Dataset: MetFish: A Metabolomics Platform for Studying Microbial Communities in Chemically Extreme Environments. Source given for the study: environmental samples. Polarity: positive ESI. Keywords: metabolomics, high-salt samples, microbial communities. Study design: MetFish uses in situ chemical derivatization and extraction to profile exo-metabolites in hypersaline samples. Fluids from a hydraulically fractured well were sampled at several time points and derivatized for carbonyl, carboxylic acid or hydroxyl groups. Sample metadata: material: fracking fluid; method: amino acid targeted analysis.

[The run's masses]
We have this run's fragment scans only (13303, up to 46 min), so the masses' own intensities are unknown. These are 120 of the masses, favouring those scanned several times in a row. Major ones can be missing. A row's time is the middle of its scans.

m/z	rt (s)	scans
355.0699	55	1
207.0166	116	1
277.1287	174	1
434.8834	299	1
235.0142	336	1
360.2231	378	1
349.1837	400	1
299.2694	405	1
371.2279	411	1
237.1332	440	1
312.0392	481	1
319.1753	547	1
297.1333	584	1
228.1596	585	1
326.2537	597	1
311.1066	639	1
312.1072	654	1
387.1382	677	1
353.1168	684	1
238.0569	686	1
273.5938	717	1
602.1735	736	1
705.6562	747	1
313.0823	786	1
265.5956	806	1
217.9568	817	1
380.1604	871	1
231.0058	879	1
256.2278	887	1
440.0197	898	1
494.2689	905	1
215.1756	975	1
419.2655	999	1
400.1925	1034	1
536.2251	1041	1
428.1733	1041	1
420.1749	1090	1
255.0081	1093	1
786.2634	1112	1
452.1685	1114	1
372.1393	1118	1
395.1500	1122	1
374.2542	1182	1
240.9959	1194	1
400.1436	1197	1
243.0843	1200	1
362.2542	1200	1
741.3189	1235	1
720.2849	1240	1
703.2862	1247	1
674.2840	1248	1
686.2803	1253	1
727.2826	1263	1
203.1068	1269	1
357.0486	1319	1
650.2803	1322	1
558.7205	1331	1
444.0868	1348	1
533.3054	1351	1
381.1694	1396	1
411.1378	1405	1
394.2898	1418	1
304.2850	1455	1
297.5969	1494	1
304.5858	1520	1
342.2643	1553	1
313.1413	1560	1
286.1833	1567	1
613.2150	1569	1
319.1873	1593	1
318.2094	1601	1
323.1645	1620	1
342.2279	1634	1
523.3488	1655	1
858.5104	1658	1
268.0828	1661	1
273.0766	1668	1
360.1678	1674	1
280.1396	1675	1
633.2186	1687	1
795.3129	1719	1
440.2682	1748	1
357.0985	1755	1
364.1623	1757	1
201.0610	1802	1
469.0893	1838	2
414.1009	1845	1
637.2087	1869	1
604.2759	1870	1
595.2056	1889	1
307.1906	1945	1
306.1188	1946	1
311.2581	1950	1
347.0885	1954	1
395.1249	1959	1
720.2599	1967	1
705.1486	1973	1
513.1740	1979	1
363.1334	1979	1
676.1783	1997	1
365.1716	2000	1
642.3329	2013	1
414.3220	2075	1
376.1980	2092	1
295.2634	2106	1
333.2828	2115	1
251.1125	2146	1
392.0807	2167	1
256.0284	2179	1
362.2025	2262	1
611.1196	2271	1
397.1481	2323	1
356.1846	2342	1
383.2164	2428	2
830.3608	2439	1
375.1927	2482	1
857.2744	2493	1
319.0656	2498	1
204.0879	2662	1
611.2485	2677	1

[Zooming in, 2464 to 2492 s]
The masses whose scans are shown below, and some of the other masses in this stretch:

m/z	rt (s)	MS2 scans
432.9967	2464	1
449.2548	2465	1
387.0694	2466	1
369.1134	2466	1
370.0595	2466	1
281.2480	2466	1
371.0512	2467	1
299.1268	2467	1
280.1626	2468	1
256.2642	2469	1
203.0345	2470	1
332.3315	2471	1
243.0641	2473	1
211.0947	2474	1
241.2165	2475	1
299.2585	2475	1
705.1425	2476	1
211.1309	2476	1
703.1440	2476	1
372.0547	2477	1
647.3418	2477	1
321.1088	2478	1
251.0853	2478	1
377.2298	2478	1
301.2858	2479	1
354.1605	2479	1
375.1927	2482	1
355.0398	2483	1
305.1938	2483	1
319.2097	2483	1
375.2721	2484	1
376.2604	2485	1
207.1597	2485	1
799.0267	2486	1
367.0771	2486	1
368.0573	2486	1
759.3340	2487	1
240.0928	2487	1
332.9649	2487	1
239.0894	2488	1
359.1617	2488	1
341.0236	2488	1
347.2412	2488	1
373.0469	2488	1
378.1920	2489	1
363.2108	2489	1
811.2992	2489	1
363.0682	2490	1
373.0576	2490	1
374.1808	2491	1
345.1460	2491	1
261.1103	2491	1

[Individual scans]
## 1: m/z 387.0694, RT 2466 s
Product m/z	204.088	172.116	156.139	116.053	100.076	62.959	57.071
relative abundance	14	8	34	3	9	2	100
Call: Ranked ion formulas (unconfirmed): C15H19N2O6S2+ 0.17. By mass alone: 100.076 C5H10NO+, 57.071 C4H9+.

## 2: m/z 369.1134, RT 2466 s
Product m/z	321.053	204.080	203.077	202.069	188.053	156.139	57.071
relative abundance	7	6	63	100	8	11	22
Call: By mass alone: 156.139 C9H18NO+, 57.071 C4H9+.

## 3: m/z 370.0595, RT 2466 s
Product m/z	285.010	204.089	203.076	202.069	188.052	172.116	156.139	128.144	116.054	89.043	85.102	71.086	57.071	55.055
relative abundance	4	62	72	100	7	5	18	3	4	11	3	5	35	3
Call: Tentative composition C19H17N2S3+. The selected precursor is its M+1 isotope peak.

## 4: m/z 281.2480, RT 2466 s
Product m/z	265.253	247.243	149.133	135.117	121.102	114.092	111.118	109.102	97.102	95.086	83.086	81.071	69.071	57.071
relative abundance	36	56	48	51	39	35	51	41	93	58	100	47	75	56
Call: Composition C18H33O2+; not identified further. Confidence 1.00.
Annotated peaks: 149.133 C11H17+; 135.117 C10H15+; 121.102 C9H13+; 111.118 C8H15+; 109.102 C8H13+; 97.102 C7H13+; 95.086 C7H11+; 83.086 C6H11+; 81.071 C6H9+; 69.071 C5H9+; 57.071 C4H9+

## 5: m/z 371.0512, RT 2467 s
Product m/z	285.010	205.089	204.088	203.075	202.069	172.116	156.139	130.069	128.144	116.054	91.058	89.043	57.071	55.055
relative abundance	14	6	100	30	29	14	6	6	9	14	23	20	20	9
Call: By mass alone: 128.144 C8H18N+, 57.071 C4H9+, 55.055 C4H7+.

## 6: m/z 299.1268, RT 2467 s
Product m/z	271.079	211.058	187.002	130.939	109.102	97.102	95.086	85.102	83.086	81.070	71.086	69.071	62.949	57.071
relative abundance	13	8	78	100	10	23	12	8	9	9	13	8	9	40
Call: By mass alone: 109.102 C8H13+, 97.102 C7H13+, 95.086 C7H11+, 85.102 C6H13+, 83.086 C6H11+, 81.070 C6H9+, 71.086 C5H11+, 69.071 C5H9+, 57.071 C4H9+.

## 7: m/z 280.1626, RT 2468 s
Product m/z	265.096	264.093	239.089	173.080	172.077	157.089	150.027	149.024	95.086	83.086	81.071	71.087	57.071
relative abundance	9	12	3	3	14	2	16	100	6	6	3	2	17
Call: C16H23O4+; most likely C16H22O4 as [M+H]+. No structure assigned. Confidence 0.88. Likely class: Benzene and substituted derivatives. The selected precursor is its M+1 isotope peak.

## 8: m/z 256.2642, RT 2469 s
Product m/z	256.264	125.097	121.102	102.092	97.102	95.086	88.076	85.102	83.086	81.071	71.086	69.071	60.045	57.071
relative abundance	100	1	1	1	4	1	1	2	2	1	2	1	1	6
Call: C16H34NO+; most likely C16H33NO as [M+H]+. No structure assigned. Confidence 0.88. Likely class: Fatty Acyls.
Ranked candidates for C16H33NO [M+H]+: Palmitamide, CCCCCCCCCCCCCCCC(N)=O 48%; other 52%
Annotated peaks: 256.264 C16H34NO+ (precursor); 125.097 C8H13O+; 121.102 C9H13+; 102.092 C5H12NO+; 97.102 C7H13+; 95.086 C7H11+; 88.076 C4H10NO+; 85.102 C6H13+; 83.086 C6H11+; 81.071 C6H9+; 71.086 C5H11+; 69.071 C5H9+; 60.045 C2H6NO+; 57.071 C4H9+

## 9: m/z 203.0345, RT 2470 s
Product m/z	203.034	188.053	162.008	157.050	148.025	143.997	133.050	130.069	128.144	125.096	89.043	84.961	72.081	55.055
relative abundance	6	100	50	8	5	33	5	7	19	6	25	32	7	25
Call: Unknown.

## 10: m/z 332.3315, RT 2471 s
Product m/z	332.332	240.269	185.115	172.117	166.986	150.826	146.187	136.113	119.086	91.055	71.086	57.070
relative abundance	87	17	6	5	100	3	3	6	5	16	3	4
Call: Composition C23H42N+; not identified further.

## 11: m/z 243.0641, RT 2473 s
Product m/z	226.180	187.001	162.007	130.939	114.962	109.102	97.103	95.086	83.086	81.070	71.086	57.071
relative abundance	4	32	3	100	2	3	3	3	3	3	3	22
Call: C8H20O2PS2+; most likely C8H19O2PS2 as [M+H]+. No structure assigned. Confidence 0.74.
Ranked candidates for C8H19O2PS2 [M+H]+: CC(C)COP(=S)(S)OCC(C)C 12%; bis(butan-2-ylsulfanyl)phosphinic acid, CCC(C)SP(=O)(O)SC(C)CC 3%; other 85%
Annotated peaks: 187.001 C4H12O2PS2+ loss of C4H8; 130.939 H4O2PS2+

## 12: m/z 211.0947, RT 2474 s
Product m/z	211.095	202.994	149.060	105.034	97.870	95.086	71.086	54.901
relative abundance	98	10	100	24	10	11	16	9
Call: Ranked ion formulas (unconfirmed): C9H16NaO4+ 0.10. By mass alone: 95.086 C7H11+, 71.086 C5H11+.

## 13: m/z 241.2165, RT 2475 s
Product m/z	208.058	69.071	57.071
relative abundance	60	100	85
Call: Composition C15H29O2+; not identified further. Confidence 1.00.
Ranked candidates for C15H28O2 [M+H]+: Citronellyl valerate, CCCCC(=O)OCCC(C)CCC=C(C)C 25%; Rhodinyl isovalerate, C=C(C)CCCC(C)CCOC(=O)CC(C)C 11%; 3,7-Dimethyloct-6-enyl isovalerate, CC(C)=CCCC(C)CCOC(=O)CC(C)C 4%; other 60%
Annotated peaks: 69.071 C5H9+; 57.071 C4H9+

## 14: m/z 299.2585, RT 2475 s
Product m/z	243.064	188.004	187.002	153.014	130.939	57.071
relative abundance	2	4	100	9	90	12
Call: Tentative composition C18H35O3+. The call may need more than this one scan. Some main peaks are unassigned, so the spectrum may be mixed.

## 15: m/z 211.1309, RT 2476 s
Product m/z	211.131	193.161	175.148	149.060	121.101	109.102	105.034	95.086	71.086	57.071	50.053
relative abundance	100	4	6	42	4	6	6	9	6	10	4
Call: Tentative composition C10H20NaO3+. The call may need more than this one scan.

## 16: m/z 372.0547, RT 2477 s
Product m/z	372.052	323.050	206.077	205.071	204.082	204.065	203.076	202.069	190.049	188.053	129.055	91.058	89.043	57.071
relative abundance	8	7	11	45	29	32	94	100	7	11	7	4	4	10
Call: By mass alone: 129.055 C6H9O3+, 57.071 C4H9+.

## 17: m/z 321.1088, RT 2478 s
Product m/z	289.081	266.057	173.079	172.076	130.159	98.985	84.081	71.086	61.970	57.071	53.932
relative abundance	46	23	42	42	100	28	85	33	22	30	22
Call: By mass alone: 84.081 C5H10N+, 71.086 C5H11+, 57.071 C4H9+.

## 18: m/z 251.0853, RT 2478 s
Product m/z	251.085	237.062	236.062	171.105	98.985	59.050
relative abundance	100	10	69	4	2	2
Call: Dansylamide, CN(C)c1cccc2c(S(N)(=O)=O)cccc12 or a close isomer (C12H14N2O2S, [M+H]+). Confidence 0.98. Likely class: Naphthalenes.
Ranked candidates for C12H14N2O2S [M+H]+: Dansylamide, CN(C)c1cccc2c(S(N)(=O)=O)cccc12 48%; other 52%
Annotated peaks: 251.085 C12H15N2O2S+ (precursor); 236.062 C11H12N2O2S+•

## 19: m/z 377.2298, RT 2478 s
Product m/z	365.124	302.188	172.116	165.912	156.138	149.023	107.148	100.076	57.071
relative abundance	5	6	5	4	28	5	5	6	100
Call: By mass alone: 57.071 C4H9+.

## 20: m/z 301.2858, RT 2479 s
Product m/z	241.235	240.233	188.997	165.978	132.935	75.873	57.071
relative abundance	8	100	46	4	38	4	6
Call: Tentative composition C17H37N2O2+. Confidence 0.63.
Ranked candidates for C17H36N2O2 [M+H]+: lauramidopropyl dimethylamine oxide, CCCCCCCCCCCC(=O)NCCC[N+](C)(C)[O-] 43%; other 57%
Annotated peaks: 240.233 C15H30NO+ loss of C2H7NO; 57.071 C4H9+

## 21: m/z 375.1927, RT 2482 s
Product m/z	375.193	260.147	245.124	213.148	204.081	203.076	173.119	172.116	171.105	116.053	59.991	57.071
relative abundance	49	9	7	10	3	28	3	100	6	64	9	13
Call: Ranked ion formulas (unconfirmed): C21H31N2S2+ 0.10. By mass alone: 57.071 C4H9+.

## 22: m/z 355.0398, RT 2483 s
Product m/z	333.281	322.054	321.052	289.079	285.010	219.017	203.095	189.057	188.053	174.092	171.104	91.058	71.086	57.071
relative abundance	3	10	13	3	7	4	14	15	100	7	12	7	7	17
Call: By mass alone: 71.086 C5H11+, 57.071 C4H9+.

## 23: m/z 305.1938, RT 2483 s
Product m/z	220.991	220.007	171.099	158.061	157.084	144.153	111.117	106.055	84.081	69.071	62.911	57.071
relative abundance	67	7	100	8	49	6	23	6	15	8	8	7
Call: By mass alone: 111.117 C8H15+, 84.081 C5H10N+, 69.071 C5H9+, 57.071 C4H9+.

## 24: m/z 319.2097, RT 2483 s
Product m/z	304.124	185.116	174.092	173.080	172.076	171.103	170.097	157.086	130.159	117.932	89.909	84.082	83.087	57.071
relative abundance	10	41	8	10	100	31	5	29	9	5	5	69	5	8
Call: By mass alone: 130.159 C8H20N+, 84.082 C5H10N+, 57.071 C4H9+.

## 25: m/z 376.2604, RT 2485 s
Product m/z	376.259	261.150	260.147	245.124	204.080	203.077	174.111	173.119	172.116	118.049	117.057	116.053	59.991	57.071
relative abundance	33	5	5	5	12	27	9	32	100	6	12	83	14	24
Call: Composition C21H34N3O3+; not identified further. This scan alone may not settle the call. Some main peaks are unassigned, so the spectrum may be mixed.

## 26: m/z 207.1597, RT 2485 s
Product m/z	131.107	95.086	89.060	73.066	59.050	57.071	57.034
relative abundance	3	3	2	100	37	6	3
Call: C10H23O4+; most likely C10H22O4 as [M+H]+. No structure assigned. Confidence 0.94. Likely class: Organooxygen compounds.
Ranked candidates for C10H22O4 [M+H]+: COCC(C)OCC(C)OCC(C)O 37%; 2-[2-(2-methoxypropoxy)propoxy]propan-1-ol, COC(C)COC(C)COC(C)CO 7%; 1-[2-(2-methoxypropoxy)propoxy]propan-2-ol, COC(C)COC(C)COCC(C)O 5%; other 51%
Annotated peaks: 73.066 C4H9O+; 59.050 C3H7O+; 57.071 C4H9+

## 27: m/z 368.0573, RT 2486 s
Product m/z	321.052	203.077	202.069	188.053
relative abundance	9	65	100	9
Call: Ranked ion formulas (unconfirmed): C17H13F3NO3S+ 0.13.

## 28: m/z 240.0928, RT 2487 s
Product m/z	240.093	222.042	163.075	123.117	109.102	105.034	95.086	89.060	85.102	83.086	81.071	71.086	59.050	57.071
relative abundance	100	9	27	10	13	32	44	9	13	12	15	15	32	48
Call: By mass alone: 89.060 C4H9O2+, 85.102 C6H13+, 83.086 C6H11+, 59.050 C3H7O+, 57.071 C4H9+.

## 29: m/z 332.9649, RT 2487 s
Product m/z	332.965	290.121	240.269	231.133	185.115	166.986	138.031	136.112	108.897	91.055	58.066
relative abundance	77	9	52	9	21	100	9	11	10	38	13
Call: The ion at 166.986 would be the monomer if this is a proton-bound dimer. By mass alone: 91.055 C7H7+, 58.066 C3H8N+.

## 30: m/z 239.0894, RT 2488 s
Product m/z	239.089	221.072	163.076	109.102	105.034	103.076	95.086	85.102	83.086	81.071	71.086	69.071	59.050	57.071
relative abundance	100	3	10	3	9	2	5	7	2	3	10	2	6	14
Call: Ranked ion formulas (unconfirmed): C10H16NaO5+ 0.10. By mass alone: 109.102 C8H13+, 103.076 C5H11O2+, 95.086 C7H11+, 85.102 C6H13+, 83.086 C6H11+, 81.071 C6H9+, 71.086 C5H11+, 69.071 C5H9+, 59.050 C3H7O+, 57.071 C4H9+.

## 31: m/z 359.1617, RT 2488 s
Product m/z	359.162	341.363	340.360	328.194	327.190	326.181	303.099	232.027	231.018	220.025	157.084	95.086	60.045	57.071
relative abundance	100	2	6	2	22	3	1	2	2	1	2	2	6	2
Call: Ranked ion formulas (unconfirmed): C20H27N2S2+ 0.14; C14H28N2NaO5S+ 0.12. By mass alone: 95.086 C7H11+, 60.045 C2H6NO+, 57.071 C4H9+.

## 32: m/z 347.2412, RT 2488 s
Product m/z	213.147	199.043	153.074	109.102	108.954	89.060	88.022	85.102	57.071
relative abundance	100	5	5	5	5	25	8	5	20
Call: By mass alone: 109.102 C8H13+, 89.060 C4H9O2+, 85.102 C6H13+, 57.071 C4H9+.

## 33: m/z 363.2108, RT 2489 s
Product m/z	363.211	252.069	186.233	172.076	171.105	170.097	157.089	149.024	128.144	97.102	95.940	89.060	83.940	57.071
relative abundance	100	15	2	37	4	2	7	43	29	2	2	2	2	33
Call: By mass alone: 128.144 C8H18N+, 89.060 C4H9O2+, 57.071 C4H9+.

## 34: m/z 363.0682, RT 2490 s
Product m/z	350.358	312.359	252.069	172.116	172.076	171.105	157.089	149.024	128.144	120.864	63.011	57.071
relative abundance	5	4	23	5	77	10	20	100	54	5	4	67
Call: Ranked ion formulas (unconfirmed): C13H19N2O6S2+ 0.51. If right, neutral C13H18N2O6S2, [M+H]+. Under C13H19N2O6S2+: fragments: 252.069 C12H14NO3S+, 172.076 C11H10NO+, 149.024 C8H5O3+, 57.071 C4H9+.

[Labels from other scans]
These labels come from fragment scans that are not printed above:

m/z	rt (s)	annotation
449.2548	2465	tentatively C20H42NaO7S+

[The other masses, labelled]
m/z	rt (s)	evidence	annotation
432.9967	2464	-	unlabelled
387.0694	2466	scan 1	unlabelled
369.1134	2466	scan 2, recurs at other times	unlabelled (perhaps background, or a peak's tail)
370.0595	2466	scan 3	perhaps an isotope peak of C19H17N2S3+
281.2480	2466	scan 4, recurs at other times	C18H33O2+ (perhaps background, or a peak's tail)
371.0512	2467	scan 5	unlabelled
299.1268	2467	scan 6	unlabelled
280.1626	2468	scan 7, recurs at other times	perhaps an isotope peak of C16H23O4+ (perhaps background, or a peak's tail)
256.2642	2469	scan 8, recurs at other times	probably C16H33NO [M+H]+ (perhaps background, or a peak's tail)
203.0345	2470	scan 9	unlabelled
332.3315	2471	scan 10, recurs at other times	probably C23H42N+ (perhaps background, or a peak's tail)
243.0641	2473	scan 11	probably C8H19O2PS2 [M+H]+
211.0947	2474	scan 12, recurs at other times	unlabelled (perhaps background, or a peak's tail)
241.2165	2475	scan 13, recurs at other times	C15H29O2+ (perhaps background, or a peak's tail)
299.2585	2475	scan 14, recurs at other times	tentatively C18H35O3+ (the spectrum may be mixed) (perhaps background, or a peak's tail)
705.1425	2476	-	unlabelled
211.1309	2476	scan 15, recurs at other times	tentatively C10H20NaO3+ (perhaps background, or a peak's tail)
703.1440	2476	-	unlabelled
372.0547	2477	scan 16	unlabelled
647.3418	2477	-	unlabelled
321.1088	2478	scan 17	unlabelled
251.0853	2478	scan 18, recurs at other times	Dansylamide or an isomer, C12H14N2O2S [M+H]+ (perhaps background, or a peak's tail)
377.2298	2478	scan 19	unlabelled
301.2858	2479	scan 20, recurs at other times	tentatively C17H37N2O2+ (perhaps background, or a peak's tail)
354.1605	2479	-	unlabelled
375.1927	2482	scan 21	unlabelled
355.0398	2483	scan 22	unlabelled
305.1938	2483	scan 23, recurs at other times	unlabelled (perhaps background, or a peak's tail)
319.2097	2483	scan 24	unlabelled
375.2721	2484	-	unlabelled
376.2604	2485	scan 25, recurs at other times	probably C21H34N3O3+ (the spectrum may be mixed) (perhaps background, or a peak's tail)
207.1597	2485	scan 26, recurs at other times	probably C10H22O4 [M+H]+ (perhaps background, or a peak's tail)
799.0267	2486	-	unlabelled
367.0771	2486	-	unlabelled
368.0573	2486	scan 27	unlabelled
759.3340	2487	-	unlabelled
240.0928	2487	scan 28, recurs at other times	unlabelled (perhaps background, or a peak's tail)
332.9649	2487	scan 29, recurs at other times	unlabelled (perhaps background, or a peak's tail)
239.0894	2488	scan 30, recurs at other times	unlabelled (perhaps background, or a peak's tail)
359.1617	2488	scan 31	unlabelled
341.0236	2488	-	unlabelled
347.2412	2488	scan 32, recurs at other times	unlabelled (perhaps background, or a peak's tail)
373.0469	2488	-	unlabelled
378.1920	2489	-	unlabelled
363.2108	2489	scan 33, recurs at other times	unlabelled (perhaps background, or a peak's tail)
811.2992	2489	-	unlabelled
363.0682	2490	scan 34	unlabelled
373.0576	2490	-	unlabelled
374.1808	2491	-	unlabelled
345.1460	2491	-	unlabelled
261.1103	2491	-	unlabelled